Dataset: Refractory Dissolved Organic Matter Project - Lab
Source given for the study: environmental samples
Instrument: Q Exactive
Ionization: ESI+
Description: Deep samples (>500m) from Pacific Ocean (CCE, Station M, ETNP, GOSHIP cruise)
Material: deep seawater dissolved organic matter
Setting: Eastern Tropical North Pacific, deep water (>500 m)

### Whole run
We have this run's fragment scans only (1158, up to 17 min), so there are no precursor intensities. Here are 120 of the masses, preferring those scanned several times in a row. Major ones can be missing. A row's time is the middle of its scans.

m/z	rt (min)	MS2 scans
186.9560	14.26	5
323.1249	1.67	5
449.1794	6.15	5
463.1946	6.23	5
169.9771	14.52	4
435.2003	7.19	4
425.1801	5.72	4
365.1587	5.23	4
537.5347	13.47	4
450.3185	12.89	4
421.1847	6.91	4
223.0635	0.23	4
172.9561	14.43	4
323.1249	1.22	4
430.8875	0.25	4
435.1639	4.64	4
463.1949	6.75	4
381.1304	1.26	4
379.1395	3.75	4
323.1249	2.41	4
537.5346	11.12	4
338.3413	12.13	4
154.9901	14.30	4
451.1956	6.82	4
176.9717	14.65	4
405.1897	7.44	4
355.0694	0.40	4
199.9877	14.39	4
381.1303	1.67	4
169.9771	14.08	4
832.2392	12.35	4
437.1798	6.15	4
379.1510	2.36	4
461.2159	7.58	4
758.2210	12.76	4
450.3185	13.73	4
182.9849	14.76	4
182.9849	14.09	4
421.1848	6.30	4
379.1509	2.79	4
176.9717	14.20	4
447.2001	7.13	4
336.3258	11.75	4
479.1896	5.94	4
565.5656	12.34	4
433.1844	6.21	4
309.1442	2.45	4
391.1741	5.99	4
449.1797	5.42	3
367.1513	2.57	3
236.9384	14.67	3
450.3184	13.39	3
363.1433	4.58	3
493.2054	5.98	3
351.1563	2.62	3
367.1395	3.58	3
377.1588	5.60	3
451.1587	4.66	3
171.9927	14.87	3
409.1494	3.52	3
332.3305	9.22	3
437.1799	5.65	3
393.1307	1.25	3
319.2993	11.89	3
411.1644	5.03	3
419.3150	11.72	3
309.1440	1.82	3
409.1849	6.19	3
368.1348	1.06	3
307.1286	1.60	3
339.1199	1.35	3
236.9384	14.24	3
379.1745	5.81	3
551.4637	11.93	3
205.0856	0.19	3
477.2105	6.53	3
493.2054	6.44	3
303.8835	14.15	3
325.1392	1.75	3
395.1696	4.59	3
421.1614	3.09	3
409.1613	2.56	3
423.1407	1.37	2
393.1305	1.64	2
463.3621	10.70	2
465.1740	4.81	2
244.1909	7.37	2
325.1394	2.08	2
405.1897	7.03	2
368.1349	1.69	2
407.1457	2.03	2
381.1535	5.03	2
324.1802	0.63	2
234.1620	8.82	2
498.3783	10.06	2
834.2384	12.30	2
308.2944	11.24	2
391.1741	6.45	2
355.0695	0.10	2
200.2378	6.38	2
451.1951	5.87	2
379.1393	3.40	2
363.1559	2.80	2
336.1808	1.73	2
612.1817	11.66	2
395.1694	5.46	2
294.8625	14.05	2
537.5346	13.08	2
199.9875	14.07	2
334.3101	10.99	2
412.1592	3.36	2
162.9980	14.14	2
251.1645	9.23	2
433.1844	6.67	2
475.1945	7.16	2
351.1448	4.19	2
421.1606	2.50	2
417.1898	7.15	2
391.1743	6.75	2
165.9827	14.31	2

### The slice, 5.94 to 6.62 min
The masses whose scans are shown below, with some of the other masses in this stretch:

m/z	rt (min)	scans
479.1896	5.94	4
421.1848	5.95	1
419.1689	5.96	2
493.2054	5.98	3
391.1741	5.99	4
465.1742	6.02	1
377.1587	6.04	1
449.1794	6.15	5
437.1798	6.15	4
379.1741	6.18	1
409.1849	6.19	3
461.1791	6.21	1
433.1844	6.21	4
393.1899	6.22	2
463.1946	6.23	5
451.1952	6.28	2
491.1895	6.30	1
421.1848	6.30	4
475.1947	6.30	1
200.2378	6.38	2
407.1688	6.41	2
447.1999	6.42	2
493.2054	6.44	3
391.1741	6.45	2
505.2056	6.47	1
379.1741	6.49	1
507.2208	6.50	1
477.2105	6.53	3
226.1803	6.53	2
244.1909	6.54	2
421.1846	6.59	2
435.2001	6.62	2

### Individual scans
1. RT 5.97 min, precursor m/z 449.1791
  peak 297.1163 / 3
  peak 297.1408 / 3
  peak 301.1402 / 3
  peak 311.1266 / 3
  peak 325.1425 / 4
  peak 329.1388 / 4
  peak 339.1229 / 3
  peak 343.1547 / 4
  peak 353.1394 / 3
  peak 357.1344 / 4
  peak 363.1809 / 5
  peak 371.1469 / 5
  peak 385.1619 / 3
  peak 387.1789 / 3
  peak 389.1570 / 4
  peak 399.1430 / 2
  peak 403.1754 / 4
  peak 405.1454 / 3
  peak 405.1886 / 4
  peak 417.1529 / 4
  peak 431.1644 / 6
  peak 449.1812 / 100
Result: Best ion formula, uncertain: C23H29O9+.
Peak formulas, by exact mass: 297.1163: C11H21O9+; 311.1266: C19H19O4+; 325.1425: C20H21O4+; 371.1469: C21H23O6+ (loss of C2H6O3); 385.1619: C22H25O6+ (loss of CH2O2 + H2O); 387.1789: C22H27O6+ (loss of CH2O3); 389.1570: C21H25O7+ (loss of C2H4O2); 399.1430: C22H23O7+; 405.1886: C22H29O7+ (loss of CO2); 417.1529: C22H25O8+ (loss of CH4O); 449.1812: C23H29O9+ (precursor)

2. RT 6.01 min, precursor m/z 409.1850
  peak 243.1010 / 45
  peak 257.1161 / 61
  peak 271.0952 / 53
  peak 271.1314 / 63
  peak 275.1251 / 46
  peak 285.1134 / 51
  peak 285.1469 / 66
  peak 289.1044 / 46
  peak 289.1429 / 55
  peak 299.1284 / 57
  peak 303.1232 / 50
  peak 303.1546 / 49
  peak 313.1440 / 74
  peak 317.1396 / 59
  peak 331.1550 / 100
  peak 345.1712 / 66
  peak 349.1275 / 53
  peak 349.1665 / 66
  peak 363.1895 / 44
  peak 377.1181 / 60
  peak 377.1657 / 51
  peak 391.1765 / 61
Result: Composition C21H29O8+; not identified further. This scan alone may not settle the call.

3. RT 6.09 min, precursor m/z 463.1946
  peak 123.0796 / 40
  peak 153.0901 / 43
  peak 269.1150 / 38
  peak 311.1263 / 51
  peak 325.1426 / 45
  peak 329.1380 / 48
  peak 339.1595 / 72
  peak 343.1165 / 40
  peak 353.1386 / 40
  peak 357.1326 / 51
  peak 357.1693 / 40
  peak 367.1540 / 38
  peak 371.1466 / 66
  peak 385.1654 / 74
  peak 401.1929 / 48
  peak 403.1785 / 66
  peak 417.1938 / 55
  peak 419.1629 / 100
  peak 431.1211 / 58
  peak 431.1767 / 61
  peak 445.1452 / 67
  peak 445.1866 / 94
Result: Best ion formula, uncertain: C24H31O9+.
Peak formulas, by exact mass: 123.0796: C8H11O+; 153.0901: C9H13O2+; 269.1150: C17H17O3+; 311.1263: C19H19O4+; 325.1426: C20H21O4+; 329.1380: C19H21O5+; 343.1165: C19H19O6+; 357.1326: C20H21O6+; 357.1693: C21H25O5+; 367.1540: C22H23O5+; 371.1466: C21H23O6+ (loss of C3H8O3); 401.1929: C23H29O6+ (loss of CH2O3)
Possible structures for C24H30O9 [M+H]+ (probability): COC(=O)C1CC(OC(C)=O)C(=O)C2C1(C)CCC1C(=O)OC(C(O)c3ccco3)CC12C (0.20); COC(=O)C1CC(OC(C)=O)C(=O)C2C1(C)CCC1C(=O)OC(c3ccoc3CO)CC12C (0.14); none of these (0.66)

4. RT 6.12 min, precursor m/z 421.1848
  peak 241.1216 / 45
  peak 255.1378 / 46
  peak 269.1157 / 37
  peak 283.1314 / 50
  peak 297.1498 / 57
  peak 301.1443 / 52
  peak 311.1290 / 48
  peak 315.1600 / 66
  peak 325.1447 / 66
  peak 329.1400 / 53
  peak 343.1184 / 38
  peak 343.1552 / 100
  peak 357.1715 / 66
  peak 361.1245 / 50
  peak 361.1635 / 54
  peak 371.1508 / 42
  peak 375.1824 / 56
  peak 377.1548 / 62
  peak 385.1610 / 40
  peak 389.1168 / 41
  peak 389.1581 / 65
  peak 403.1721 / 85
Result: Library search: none. Formula: undetermined. Neutral losses: CH4O to 389.1581, C2H4O2 to 361.1635, C6H12O6 to 241.1216.

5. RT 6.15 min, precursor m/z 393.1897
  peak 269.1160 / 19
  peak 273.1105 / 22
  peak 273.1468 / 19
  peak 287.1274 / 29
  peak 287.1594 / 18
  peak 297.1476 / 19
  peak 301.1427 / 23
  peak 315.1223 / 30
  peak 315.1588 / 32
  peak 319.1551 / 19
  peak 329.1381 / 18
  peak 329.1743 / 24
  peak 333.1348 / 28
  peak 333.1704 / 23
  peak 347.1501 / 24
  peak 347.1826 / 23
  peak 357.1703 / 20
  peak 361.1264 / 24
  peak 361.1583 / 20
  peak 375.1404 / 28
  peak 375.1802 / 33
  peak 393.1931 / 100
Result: Composition C21H29O7+; not identified further.
Peak formulas, by exact mass: 273.1105: C16H17O4+; 273.1468: C17H21O3+; 287.1274: C17H19O4+; 297.1476: C19H21O3+; 301.1427: C18H21O4+ (loss of C3H8O3); 315.1223: C18H19O5+; 315.1588: C19H23O4+ (loss of C2H6O3); 329.1381: C19H21O5+; 329.1743: C20H25O4+ (loss of CH2O2 + H2O); 347.1826: C20H27O5+ (loss of CH2O2); 375.1802: C21H27O6+ (loss of H2O); 393.1931: C21H29O7+ (precursor)

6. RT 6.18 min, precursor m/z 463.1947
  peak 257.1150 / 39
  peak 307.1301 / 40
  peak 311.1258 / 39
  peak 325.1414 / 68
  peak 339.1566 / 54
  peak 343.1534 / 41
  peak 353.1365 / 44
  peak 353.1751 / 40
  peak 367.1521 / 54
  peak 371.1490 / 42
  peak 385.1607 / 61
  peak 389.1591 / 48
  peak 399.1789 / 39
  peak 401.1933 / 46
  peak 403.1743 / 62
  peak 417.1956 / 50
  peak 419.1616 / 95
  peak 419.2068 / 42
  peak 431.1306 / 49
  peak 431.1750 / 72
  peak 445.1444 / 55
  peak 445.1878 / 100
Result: Composition C24H31O9+; not identified further. This scan alone may not settle the call.

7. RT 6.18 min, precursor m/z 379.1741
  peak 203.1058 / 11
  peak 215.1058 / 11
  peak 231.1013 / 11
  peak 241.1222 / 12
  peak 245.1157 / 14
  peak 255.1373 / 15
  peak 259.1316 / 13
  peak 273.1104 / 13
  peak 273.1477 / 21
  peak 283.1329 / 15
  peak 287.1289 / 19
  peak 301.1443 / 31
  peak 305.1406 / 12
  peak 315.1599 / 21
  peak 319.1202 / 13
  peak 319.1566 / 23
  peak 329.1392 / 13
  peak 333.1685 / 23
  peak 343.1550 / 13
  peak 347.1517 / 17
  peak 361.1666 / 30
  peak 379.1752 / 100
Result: Composition C20H27O7+; not identified further. This scan alone may not settle the call.

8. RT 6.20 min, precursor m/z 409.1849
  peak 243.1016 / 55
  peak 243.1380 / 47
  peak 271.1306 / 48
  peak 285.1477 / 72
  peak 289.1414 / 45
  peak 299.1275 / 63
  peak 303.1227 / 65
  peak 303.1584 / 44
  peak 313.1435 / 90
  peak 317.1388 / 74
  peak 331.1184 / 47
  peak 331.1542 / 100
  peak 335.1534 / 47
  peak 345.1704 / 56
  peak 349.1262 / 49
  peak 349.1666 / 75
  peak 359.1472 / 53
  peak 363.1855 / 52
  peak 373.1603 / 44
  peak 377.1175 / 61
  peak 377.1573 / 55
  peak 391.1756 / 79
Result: Likely formula C21H28O8 ([M+H]+, ion C21H29O8+).

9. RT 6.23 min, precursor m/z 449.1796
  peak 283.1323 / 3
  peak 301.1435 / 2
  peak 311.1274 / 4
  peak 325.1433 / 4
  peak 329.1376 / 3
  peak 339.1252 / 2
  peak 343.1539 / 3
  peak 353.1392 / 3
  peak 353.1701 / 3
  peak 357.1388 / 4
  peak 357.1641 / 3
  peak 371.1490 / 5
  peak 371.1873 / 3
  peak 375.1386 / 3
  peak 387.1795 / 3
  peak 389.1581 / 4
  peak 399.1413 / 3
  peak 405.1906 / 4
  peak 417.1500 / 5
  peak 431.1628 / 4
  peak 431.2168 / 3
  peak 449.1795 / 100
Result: Best ion formula, uncertain: C23H29O9+.

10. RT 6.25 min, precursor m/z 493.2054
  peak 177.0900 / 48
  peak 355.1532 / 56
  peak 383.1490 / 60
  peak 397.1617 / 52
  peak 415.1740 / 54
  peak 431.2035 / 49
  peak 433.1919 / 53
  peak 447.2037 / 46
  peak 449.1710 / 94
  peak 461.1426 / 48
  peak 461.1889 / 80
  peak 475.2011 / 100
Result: Composition C25H33O10+; not identified further. This scan alone may not settle the call.

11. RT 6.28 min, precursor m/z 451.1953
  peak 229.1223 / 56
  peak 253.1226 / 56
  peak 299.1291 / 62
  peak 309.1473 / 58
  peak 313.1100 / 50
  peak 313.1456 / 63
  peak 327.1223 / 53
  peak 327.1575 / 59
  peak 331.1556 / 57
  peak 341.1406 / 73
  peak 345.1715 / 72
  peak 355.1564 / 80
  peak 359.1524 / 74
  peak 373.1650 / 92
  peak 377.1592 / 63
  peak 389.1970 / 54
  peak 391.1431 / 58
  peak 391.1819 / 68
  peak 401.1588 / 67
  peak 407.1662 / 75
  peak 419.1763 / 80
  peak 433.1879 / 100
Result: Likely formula C23H30O9 ([M+H]+, ion C23H31O9+).

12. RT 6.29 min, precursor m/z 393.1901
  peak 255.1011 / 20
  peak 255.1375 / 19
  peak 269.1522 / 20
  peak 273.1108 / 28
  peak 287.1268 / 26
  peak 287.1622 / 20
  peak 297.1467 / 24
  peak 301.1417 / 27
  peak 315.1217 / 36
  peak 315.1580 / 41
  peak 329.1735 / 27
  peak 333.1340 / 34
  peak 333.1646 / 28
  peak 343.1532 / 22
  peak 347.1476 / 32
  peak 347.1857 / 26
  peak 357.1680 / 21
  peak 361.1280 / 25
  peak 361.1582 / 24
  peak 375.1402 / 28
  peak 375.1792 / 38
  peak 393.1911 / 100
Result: Likely formula C21H28O7 ([M+H]+, ion C21H29O7+).
Peak formulas, by exact mass: 255.1375: C17H19O2+; 269.1522: C18H21O2+; 273.1108: C16H17O4+; 287.1268: C17H19O4+; 287.1622: C18H23O3+; 297.1467: C19H21O3+; 301.1417: C18H21O4+ (loss of C3H8O3); 315.1217: C18H19O5+; 315.1580: C19H23O4+ (loss of C2H6O3); 329.1735: C20H25O4+ (loss of CH2O2 + H2O); 343.1532: C20H23O5+; 347.1476: C19H23O6+ (loss of C2H6O); 357.1680: C21H25O5+ (loss of 2 H2O); 375.1792: C21H27O6+ (loss of H2O); 393.1911: C21H29O7+ (precursor)

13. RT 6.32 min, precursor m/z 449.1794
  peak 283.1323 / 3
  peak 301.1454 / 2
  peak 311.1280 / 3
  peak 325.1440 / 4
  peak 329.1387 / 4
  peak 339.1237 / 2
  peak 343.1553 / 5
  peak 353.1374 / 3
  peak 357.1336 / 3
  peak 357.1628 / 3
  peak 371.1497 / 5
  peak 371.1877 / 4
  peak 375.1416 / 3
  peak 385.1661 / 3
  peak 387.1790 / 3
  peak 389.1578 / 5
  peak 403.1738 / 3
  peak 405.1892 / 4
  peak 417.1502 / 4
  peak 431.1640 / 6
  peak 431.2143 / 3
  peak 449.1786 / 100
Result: Composition C23H29O9+; not identified further. This scan alone may not settle the call.

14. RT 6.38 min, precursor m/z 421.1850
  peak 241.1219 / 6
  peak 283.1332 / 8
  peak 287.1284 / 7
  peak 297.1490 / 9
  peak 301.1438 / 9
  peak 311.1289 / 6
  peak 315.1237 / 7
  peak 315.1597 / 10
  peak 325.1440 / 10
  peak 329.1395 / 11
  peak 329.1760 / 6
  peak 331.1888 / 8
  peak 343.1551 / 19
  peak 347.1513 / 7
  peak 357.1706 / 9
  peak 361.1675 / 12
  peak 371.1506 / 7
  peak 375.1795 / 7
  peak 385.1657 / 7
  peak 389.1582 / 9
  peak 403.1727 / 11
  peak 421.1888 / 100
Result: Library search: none. Formula: undetermined. Neutral losses: H2O to 403.1727, CH4O to 389.1582, CH2O2 to 375.1795, C6H12O6 to 241.1219.

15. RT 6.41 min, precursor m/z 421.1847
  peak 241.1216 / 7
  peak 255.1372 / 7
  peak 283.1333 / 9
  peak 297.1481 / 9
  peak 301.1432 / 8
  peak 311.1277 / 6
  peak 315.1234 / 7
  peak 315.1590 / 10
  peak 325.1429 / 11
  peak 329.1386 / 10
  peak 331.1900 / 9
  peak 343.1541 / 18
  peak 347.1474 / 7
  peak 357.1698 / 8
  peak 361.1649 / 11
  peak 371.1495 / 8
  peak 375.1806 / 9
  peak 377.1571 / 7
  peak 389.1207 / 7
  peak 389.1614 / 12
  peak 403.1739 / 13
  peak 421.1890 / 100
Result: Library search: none. Formula: undetermined. Neutral losses: H2O to 403.1739, C6H12O6 to 241.1216.

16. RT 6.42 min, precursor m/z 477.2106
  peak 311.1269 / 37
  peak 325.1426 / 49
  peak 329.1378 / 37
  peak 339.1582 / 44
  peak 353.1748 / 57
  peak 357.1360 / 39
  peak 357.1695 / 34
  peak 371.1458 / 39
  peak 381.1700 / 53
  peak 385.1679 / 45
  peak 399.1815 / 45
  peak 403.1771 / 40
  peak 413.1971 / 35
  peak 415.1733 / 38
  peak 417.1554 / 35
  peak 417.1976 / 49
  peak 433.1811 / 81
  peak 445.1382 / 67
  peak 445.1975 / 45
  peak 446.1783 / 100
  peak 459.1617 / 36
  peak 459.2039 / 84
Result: Likely formula C25H32O9 ([M+H]+, ion C25H33O9+).

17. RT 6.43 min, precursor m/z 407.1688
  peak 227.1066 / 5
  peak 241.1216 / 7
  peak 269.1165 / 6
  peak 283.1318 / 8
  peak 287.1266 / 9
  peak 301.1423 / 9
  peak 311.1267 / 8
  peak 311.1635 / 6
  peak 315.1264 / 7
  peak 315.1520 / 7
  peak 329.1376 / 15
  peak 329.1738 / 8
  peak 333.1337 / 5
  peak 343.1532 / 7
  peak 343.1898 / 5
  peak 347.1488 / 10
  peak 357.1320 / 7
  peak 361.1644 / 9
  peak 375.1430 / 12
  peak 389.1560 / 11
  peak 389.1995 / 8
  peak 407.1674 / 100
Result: Likely formula C21H26O8 ([M+H]+, ion C21H27O8+).
Peak formulas, by exact mass: 227.1066: C15H15O2+; 241.1216: C16H17O2+; 269.1165: C17H17O3+; 283.1318: C18H19O3+; 287.1266: C17H19O4+; 301.1423: C18H21O4+; 311.1267: C19H19O4+; 311.1635: C20H23O3+ (loss of CH4O5); 329.1376: C19H21O5+ (loss of C2H6O3); 329.1738: C20H25O4+ (loss of CH2O4); 343.1532: C20H23O5+ (loss of CH2O2 + H2O); 347.1488: C19H23O6+ (loss of C2H4O2); 357.1320: C20H21O6+; 361.1644: C20H25O6+ (loss of CH2O2); 375.1430: C20H23O7+ (loss of CH4O); 407.1674: C21H27O8+ (precursor)

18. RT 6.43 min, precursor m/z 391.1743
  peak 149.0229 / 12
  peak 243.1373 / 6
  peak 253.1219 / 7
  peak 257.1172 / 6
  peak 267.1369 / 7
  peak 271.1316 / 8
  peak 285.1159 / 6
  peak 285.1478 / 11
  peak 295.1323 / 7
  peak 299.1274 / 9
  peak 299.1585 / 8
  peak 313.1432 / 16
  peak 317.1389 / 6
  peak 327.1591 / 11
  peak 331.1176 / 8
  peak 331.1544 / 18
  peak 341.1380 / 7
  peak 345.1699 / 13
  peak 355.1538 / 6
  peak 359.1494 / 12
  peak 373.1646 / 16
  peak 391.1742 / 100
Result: Likely formula C21H26O7 ([M+H]+, ion C21H27O7+).
Peak formulas, by exact mass: 149.0229: C8H5O3+; 243.1373: C16H19O2+; 253.1219: C17H17O2+; 257.1172: C16H17O3+; 267.1369: C18H19O2+; 271.1316: C17H19O3+; 285.1478: C18H21O3+; 295.1323: C19H19O3+; 299.1274: C18H19O4+ (loss of C3H8O3); 313.1432: C19H21O4+ (loss of C2H6O3); 327.1591: C20H23O4+ (loss of CH2O2 + H2O); 331.1176: C18H19O6+ (loss of C3H8O); 341.1380: C20H21O5+; 355.1538: C21H23O5+ (loss of 2 H2O); 373.1646: C21H25O6+ (loss of H2O); 391.1742: C21H27O7+ (precursor)

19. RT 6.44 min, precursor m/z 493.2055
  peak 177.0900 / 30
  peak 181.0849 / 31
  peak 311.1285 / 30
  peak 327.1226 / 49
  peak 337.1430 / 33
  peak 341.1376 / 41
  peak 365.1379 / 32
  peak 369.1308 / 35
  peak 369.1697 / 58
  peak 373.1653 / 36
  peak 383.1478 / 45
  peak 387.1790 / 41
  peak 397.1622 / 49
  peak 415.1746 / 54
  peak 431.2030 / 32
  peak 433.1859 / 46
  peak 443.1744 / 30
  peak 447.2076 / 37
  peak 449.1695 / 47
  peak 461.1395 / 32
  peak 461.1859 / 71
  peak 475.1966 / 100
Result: Composition C25H33O10+; not identified further.
Peak formulas, by exact mass: 177.0900: C11H13O2+; 181.0849: C10H13O3+; 327.1226: C19H19O5+; 341.1376: C20H21O5+; 365.1379: C22H21O5+; 369.1697: C22H25O5+; 383.1478: C22H23O6+; 387.1790: C22H27O6+; 397.1622: C23H25O6+; 415.1746: C23H27O7+ (loss of C2H6O3); 431.2030: C24H31O7+ (loss of CH2O3)

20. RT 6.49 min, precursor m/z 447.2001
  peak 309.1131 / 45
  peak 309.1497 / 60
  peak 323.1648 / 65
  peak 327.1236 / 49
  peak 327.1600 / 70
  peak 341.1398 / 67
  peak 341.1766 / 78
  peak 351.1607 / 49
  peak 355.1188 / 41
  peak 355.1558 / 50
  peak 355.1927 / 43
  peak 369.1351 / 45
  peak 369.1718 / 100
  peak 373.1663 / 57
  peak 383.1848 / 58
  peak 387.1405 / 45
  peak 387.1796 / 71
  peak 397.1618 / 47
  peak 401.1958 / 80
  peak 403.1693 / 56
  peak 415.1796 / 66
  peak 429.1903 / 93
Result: Composition C24H31O8+; not identified further. This scan alone may not settle the call.

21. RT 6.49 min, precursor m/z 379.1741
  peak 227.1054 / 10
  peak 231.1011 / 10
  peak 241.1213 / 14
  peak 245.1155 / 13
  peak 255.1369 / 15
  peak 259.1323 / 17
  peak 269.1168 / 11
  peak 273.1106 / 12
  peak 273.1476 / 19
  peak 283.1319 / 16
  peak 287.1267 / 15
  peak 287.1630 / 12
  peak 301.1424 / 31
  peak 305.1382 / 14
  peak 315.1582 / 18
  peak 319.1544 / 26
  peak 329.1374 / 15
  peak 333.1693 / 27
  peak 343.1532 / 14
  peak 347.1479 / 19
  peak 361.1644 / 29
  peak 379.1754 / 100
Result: Likely formula C20H26O7 ([M+H]+, ion C20H27O7+).
Peak formulas, by exact mass: 227.1054: C15H15O2+; 231.1011: C14H15O3+; 241.1213: C16H17O2+; 245.1155: C15H17O3+; 255.1369: C17H19O2+; 259.1323: C16H19O3+; 269.1168: C17H17O3+; 273.1106: C16H17O4+; 273.1476: C17H21O3+; 283.1319: C18H19O3+; 287.1267: C17H19O4+ (loss of C3H8O3); 287.1630: C18H23O3+ (loss of C2H4O4); 301.1424: C18H21O4+ (loss of C2H6O3); 305.1382: C17H21O5+ (loss of C3H6O2); 315.1582: C19H23O4+ (loss of CH2O2 + H2O); 329.1374: C19H21O5+; 333.1693: C19H25O5+ (loss of CH2O2); 343.1532: C20H23O5+ (loss of 2 H2O); 347.1479: C19H23O6+ (loss of CH4O); 361.1644: C20H25O6+ (loss of H2O); 379.1754: C20H27O7+ (precursor)

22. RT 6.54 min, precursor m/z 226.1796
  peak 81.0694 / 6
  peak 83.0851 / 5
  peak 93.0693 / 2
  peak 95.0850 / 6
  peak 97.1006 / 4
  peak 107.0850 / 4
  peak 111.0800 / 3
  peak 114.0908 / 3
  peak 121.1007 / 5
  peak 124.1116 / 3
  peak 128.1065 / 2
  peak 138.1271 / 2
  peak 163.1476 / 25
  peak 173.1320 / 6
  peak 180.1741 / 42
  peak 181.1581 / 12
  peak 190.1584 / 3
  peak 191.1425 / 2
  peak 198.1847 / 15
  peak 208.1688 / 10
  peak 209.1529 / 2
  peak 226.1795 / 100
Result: Composition C13H24NO2+; not identified further.
Peak formulas, by exact mass: 81.0694: C6H9+; 83.0851: C6H11+; 93.0693: C7H9+; 95.0850: C7H11+; 97.1006: C7H13+; 107.0850: C8H11+; 111.0800: C7H11O+; 114.0908: C6H12NO+; 121.1007: C9H13+; 124.1116: C8H14N+; 128.1065: C7H14NO+ (loss of C6H10O); 138.1271: C9H16N+ (loss of C4H8O2); 163.1476: C12H19+ (loss of CH5NO2); 173.1320: C13H17+ (loss of 2 H2O + NH3); 180.1741: C12H22N+ (loss of CH2O2); 181.1581: C12H21O+ (loss of CH3NO); 190.1584: C13H20N+ (loss of 2 H2O); 191.1425: C13H19O+ (loss of H2O + NH3); 198.1847: C12H24NO+ (loss of CO); 208.1688: C13H22NO+ (loss of H2O); 209.1529: C13H21O2+ (loss of NH3); 226.1795: C13H24NO2+ (precursor)

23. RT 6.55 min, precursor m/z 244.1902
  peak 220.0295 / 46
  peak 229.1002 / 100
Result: Composition C13H26NO3+; not identified further. This scan alone may not settle the call.

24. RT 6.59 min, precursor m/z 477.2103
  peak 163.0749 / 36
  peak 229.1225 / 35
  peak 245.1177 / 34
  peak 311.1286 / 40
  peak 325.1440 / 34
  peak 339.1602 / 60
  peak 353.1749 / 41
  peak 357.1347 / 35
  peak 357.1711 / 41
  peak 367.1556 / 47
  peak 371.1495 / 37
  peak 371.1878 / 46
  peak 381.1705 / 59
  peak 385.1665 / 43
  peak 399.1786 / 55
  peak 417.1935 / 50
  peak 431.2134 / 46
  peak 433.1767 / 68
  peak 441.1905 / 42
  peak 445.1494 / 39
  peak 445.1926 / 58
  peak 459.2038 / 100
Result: Composition C25H33O9+; not identified further. This scan alone may not settle the call.

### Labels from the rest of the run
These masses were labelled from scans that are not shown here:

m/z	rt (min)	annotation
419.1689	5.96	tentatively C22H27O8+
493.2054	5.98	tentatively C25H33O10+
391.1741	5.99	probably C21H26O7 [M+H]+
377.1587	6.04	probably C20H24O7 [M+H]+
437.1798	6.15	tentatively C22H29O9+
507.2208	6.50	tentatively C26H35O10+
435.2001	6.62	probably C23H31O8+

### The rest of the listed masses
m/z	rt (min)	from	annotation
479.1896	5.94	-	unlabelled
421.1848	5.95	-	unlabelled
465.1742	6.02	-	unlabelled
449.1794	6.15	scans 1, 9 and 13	tentatively C23H29O9+
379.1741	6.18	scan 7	probably C20H27O7+
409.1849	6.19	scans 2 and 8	probably C21H28O8 [M+H]+
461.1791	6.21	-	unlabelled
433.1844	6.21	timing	probably [M+H-H2O]+ of the molecule that gives 451.1952 (C23H30O9)
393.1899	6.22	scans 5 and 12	probably C21H28O7 [M+H]+
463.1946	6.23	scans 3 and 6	tentatively C24H31O9+
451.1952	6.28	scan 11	probably C23H30O9 [M+H]+
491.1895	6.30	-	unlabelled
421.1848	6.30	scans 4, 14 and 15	unlabelled
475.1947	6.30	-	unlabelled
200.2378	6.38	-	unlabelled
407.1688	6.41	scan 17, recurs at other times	probably C21H26O8 [M+H]+ (perhaps background, or a peak's tail)
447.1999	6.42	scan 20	probably C24H31O8+
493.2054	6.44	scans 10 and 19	probably C25H33O10+
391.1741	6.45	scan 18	probably C21H26O7 [M+H]+
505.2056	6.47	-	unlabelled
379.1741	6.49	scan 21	probably C20H26O7 [M+H]+
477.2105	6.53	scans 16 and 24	probably C25H32O9 [M+H]+
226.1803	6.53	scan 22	C13H24NO2+
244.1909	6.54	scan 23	probably C13H26NO3+
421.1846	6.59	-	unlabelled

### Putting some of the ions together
- At 6.28 min, 2 masses probably come from one molecule, C23H30O9: 451.1952 [M+H]+ and 433.1844 [M+H-H2O]+.